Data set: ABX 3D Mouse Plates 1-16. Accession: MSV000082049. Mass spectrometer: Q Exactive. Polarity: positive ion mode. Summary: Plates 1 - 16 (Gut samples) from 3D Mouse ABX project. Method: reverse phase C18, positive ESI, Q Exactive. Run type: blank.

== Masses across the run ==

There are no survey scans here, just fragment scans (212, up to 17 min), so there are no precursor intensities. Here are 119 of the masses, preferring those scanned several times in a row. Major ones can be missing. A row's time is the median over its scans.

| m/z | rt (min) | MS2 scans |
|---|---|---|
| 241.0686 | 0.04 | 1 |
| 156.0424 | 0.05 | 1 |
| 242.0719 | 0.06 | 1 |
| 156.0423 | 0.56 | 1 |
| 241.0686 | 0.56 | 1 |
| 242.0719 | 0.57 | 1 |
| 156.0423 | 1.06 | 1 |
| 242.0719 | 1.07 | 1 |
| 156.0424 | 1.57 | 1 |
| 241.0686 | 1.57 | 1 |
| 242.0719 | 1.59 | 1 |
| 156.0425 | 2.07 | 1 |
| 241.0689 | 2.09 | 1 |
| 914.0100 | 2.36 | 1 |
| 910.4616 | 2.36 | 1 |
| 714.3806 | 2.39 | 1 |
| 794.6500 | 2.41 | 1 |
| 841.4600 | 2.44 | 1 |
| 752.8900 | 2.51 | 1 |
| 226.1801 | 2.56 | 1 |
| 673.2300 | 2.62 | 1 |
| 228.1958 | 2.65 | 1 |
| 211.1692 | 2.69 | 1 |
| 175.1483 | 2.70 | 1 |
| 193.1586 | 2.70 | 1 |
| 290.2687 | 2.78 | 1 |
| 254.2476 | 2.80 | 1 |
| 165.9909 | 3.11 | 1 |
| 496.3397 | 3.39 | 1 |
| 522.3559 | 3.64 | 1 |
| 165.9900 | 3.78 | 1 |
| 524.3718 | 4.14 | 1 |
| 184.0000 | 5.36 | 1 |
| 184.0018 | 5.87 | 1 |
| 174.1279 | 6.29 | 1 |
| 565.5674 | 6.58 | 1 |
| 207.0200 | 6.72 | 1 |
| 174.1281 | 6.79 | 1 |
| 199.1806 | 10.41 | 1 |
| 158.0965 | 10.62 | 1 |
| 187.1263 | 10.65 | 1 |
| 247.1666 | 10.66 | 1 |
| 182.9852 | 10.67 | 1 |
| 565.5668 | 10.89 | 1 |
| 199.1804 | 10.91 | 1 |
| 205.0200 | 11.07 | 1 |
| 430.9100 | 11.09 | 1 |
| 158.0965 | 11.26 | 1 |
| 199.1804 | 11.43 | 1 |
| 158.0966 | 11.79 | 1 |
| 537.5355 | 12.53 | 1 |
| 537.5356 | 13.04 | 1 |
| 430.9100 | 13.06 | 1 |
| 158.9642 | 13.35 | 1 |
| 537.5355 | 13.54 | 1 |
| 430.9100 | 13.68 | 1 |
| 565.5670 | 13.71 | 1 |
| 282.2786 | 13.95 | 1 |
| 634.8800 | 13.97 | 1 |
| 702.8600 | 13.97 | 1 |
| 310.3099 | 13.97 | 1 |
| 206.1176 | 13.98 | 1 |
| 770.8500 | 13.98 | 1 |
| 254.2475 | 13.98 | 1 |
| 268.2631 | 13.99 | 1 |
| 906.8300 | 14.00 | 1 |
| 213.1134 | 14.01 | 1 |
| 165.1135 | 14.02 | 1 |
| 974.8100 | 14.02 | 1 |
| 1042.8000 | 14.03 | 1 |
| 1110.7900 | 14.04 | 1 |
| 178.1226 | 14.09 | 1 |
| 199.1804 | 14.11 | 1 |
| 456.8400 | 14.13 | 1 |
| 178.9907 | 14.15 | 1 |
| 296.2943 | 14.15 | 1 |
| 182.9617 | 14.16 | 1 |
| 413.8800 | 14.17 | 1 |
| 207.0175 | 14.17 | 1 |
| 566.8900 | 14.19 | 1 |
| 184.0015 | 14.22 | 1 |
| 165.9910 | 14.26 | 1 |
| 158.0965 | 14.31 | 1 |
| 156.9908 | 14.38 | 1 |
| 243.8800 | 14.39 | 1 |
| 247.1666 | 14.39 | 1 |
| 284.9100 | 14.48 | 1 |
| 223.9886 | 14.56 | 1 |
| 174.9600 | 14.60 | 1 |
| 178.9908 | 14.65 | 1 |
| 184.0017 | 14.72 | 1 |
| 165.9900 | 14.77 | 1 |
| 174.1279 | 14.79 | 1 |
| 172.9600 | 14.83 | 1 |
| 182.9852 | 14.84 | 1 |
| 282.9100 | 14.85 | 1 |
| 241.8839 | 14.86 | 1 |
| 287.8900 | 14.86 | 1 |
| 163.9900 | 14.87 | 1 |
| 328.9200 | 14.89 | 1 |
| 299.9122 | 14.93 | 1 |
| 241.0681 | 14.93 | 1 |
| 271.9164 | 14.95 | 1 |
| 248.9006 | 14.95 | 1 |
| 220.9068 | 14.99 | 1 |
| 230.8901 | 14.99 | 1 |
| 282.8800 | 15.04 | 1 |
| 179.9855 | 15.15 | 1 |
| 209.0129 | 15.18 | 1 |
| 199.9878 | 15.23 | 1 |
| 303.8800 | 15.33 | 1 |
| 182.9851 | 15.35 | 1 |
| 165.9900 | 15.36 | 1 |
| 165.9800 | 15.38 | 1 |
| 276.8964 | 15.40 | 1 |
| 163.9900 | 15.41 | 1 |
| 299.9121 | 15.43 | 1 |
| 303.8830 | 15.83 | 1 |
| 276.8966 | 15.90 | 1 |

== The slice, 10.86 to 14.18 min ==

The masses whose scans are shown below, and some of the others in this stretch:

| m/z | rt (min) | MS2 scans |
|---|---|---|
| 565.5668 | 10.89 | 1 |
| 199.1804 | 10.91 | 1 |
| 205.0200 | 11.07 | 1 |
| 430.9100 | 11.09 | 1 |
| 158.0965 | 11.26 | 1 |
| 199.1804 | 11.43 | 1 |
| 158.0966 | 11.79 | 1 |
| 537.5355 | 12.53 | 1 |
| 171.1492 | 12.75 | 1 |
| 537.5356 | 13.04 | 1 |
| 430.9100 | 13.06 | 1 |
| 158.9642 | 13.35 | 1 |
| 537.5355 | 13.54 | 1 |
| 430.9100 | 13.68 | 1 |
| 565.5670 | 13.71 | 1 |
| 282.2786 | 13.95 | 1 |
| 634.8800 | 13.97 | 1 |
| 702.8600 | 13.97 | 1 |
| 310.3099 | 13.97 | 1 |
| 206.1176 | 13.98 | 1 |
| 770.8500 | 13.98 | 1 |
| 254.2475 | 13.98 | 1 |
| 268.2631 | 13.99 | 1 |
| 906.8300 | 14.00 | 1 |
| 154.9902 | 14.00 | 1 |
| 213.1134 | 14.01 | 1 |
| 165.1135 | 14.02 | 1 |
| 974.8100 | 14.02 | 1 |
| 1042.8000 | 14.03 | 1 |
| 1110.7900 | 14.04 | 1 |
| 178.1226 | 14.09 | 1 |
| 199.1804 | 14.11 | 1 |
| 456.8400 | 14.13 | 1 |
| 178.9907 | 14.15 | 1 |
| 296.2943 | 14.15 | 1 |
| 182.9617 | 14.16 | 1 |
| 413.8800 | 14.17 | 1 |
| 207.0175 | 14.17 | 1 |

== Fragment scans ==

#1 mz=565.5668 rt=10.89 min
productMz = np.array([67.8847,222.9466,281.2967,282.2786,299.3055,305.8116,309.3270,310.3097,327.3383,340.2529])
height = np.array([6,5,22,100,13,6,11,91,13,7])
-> [M+H]+ of C36H72N2O2; a weak lead is N-[2-(hexadecanoylamino)ethyl]octadecanamide, CCCCCCCCCCCCCCCCCC(=O)NCCNC(=O)CCCCCCCCCCCCCCC or something close to it. Estimated probability 0.52.
Ranked candidates for C36H72N2O2 [M+H]+:
0.43 N-[2-(hexadecanoylamino)ethyl]octadecanamide, CCCCCCCCCCCCCCCCCC(=O)NCCNC(=O)CCCCCCCCCCCCCCC
0.57 something else
Fragment ions:
281.2967 C18H37N2+
282.2786 C18H36NO+
299.3055 C18H39N2O+
309.3270 C20H41N2+
310.3097 C20H40NO+
327.3383 C20H43N2O+

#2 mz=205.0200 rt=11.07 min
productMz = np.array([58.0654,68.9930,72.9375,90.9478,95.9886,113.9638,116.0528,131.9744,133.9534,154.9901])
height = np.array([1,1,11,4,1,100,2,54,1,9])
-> Likely inorganic or metal-containing ion. Estimated probability 0.80.

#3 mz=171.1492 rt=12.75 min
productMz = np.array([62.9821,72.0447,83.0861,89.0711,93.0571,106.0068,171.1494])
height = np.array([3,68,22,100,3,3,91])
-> C9H19N2O+; most likely C9H18N2O as [M+H]+. No structure assigned. Estimated probability 0.90.
Ranked candidates for C9H18N2O [M+H]+:
0.14 3-Cyclohexyl-1,1-dimethylurea, CN(C)C(=O)NC1CCCCC1
0.86 something else
Fragment ions:
72.0447 C3H6NO+ (C6H13N lost)
83.0861 C6H11+ (C3H8N2O lost)
89.0711 C3H9N2O+ (C6H10 lost)
171.1494 C9H19N2O+ precursor

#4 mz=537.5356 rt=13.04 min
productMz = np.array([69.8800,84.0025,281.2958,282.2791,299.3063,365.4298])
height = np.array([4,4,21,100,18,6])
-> [M+H]+ of C34H68N2O2; a weak lead is N-[2-(hexadecanoylamino)ethyl]hexadecanamide, CCCCCCCCCCCCCCCC(=O)NCCNC(=O)CCCCCCCCCCCCCCC or something close to it. Estimated probability 0.51. Likely class: Fatty Acyls.
Ranked candidates for C34H68N2O2 [M+H]+:
0.42 N-[2-(hexadecanoylamino)ethyl]hexadecanamide, CCCCCCCCCCCCCCCC(=O)NCCNC(=O)CCCCCCCCCCCCCCC
0.04 2-hexyl-N-[2-(2-hexyldecanoylamino)ethyl]decanamide, CCCCCCCCC(CCCCCC)C(=O)NCCNC(=O)C(CCCCCC)CCCCCCCC
0.54 something else
Fragment ions:
281.2958 C18H37N2+
282.2791 C18H36NO+
299.3063 C18H39N2O+

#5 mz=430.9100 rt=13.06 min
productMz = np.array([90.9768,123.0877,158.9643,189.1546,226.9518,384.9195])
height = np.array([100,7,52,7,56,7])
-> Likely salt cluster ion. Estimated probability 0.80.

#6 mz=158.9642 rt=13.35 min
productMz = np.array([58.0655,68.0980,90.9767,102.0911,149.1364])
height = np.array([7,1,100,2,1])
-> Likely salt cluster ion. Estimated probability 0.65.

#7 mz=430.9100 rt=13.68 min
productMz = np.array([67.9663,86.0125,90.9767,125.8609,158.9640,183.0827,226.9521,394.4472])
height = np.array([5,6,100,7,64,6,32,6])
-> Likely salt cluster ion. Estimated probability 0.80.

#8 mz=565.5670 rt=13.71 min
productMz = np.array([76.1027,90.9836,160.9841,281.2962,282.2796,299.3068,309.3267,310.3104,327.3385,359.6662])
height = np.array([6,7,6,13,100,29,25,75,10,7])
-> [M+H]+ of C36H72N2O2; a weak lead is N-[2-(hexadecanoylamino)ethyl]octadecanamide, CCCCCCCCCCCCCCCCCC(=O)NCCNC(=O)CCCCCCCCCCCCCCC or something close to it. Estimated probability 0.52.
Ranked candidates for C36H72N2O2 [M+H]+:
0.48 N-[2-(hexadecanoylamino)ethyl]octadecanamide, CCCCCCCCCCCCCCCCCC(=O)NCCNC(=O)CCCCCCCCCCCCCCC
0.52 something else
Fragment ions:
281.2962 C18H37N2+
282.2796 C18H36NO+
299.3068 C18H39N2O+
309.3267 C20H41N2+
310.3104 C20H40NO+
327.3385 C20H43N2O+

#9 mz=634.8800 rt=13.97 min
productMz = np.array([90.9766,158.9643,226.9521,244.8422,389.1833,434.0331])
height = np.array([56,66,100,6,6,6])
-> Likely salt cluster ion. Estimated probability 0.80.

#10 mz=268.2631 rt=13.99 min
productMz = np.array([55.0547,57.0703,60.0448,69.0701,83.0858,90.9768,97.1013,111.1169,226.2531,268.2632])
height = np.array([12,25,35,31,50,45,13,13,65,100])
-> C17H34NO+; most likely C17H33NO as [M+H]+. No structure assigned. Estimated probability 0.75.
Ranked candidates for C17H33NO [M+H]+:
0.26 N-[(E)-pentadec-2-enyl]acetamide, CCCCCCCCCCCCC=CCNC(C)=O
0.74 something else
Fragment ions:
55.0547 C4H7+
57.0703 C4H9+
60.0448 C2H6NO+
69.0701 C5H9+
83.0858 C6H11+
97.1013 C7H13+
111.1169 C8H15+
226.2531 C15H32N+ (C2H2O lost)
268.2632 C17H34NO+ precursor

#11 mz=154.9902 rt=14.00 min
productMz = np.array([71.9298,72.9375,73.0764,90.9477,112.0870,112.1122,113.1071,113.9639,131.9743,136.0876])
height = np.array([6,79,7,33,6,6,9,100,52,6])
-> Likely inorganic or metal-containing ion. Estimated probability 0.80.

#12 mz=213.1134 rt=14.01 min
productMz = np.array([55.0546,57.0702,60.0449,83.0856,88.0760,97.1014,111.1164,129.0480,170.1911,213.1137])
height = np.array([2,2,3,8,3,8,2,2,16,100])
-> Tentative composition C12H13N4+. This ion alone may not settle the call.

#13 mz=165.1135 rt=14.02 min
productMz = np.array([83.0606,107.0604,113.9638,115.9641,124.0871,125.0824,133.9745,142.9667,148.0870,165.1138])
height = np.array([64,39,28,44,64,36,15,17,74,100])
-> Tentative composition C8H13N4+. Estimated probability 0.80.
Fragment ions:
83.0606 C4H7N2+ (C4H6N2 lost)
107.0604 C6H7N2+ (C2H6N2 lost)
124.0871 C6H10N3+ (C2H3N lost)
125.0824 C5H9N4+ (C3H4 lost)
148.0870 C8H10N3+ (NH3 lost)
165.1138 C8H13N4+ precursor

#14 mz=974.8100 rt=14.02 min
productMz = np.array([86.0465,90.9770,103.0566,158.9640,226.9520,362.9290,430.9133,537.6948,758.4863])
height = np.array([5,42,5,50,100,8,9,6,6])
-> Likely salt cluster ion. Estimated probability 0.88.

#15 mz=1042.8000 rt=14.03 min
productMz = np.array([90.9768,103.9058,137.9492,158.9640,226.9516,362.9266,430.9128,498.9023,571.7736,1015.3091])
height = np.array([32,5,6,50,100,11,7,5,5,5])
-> Likely salt cluster ion. Estimated probability 0.90.

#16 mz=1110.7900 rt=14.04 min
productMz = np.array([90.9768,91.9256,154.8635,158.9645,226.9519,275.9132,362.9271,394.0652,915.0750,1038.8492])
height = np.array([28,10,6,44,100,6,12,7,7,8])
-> Likely salt cluster ion. Estimated probability 0.89.

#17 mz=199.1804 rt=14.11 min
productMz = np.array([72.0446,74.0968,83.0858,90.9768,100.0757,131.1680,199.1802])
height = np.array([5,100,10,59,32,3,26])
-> Tentative composition C11H23N2O+. Estimated probability 0.61.
Ranked candidates for C11H22N2O [M+H]+:
0.49 3-cyclohexyl-1,1-diethylurea, CCN(CC)C(=O)NC1CCCCC1
0.51 something else
Fragment ions:
72.0446 C3H6NO+
74.0968 C4H12N+
83.0858 C6H11+
100.0757 C5H10NO+ (C6H13N lost)
199.1802 C11H23N2O+ precursor

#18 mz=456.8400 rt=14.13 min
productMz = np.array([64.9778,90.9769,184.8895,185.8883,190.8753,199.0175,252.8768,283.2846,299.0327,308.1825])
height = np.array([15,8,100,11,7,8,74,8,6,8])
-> Likely inorganic or metal-containing ion. Estimated probability 0.80.

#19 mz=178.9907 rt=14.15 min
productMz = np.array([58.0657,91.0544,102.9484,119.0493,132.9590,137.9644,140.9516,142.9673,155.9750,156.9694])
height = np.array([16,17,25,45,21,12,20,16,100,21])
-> Likely inorganic or metal-containing ion. Estimated probability 0.80.

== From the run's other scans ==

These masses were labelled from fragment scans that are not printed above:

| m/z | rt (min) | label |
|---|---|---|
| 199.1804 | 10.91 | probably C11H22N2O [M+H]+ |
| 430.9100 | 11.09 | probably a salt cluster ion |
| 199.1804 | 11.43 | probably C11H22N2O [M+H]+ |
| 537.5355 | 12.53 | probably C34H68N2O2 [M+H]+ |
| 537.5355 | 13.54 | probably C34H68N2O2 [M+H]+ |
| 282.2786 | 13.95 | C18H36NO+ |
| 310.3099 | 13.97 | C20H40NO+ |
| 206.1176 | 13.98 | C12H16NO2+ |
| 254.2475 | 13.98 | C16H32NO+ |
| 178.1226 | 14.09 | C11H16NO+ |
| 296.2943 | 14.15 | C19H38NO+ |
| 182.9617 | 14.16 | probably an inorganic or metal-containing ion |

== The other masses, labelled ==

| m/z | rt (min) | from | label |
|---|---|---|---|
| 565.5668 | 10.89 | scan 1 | tentatively N-[2-(hexadecanoylamino)ethyl]octadecanamide or an isomer, C36H72N2O2 [M+H]+, usually a lab contaminant |
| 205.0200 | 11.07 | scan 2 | probably an inorganic or metal-containing ion |
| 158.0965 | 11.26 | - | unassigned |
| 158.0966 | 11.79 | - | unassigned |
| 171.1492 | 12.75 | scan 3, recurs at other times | probably C9H18N2O [M+H]+ (perhaps background, or a peak's tail) |
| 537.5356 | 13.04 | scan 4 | tentatively N-[2-(hexadecanoylamino)ethyl]hexadecanamide or an isomer, C34H68N2O2 [M+H]+, usually a lab contaminant |
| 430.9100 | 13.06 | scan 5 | probably a salt cluster ion |
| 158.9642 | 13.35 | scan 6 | probably a salt cluster ion |
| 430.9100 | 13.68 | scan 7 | probably a salt cluster ion |
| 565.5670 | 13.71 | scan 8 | tentatively N-[2-(hexadecanoylamino)ethyl]octadecanamide or an isomer, C36H72N2O2 [M+H]+, usually a lab contaminant |
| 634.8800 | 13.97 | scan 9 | probably a salt cluster ion |
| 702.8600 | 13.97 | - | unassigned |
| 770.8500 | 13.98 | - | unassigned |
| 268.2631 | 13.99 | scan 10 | probably C17H33NO [M+H]+ |
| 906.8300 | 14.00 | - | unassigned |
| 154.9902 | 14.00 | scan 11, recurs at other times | probably an inorganic or metal-containing ion (perhaps background, or a peak's tail) |
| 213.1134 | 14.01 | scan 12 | tentatively C12H13N4+ |
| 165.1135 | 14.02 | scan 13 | tentatively C8H13N4+ |
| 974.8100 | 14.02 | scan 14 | probably a salt cluster ion |
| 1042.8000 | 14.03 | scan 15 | probably a salt cluster ion |
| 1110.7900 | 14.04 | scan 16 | probably a salt cluster ion |
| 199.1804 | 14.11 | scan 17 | tentatively C11H23N2O+ |
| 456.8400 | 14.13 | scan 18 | probably an inorganic or metal-containing ion |
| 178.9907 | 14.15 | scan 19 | probably an inorganic or metal-containing ion |
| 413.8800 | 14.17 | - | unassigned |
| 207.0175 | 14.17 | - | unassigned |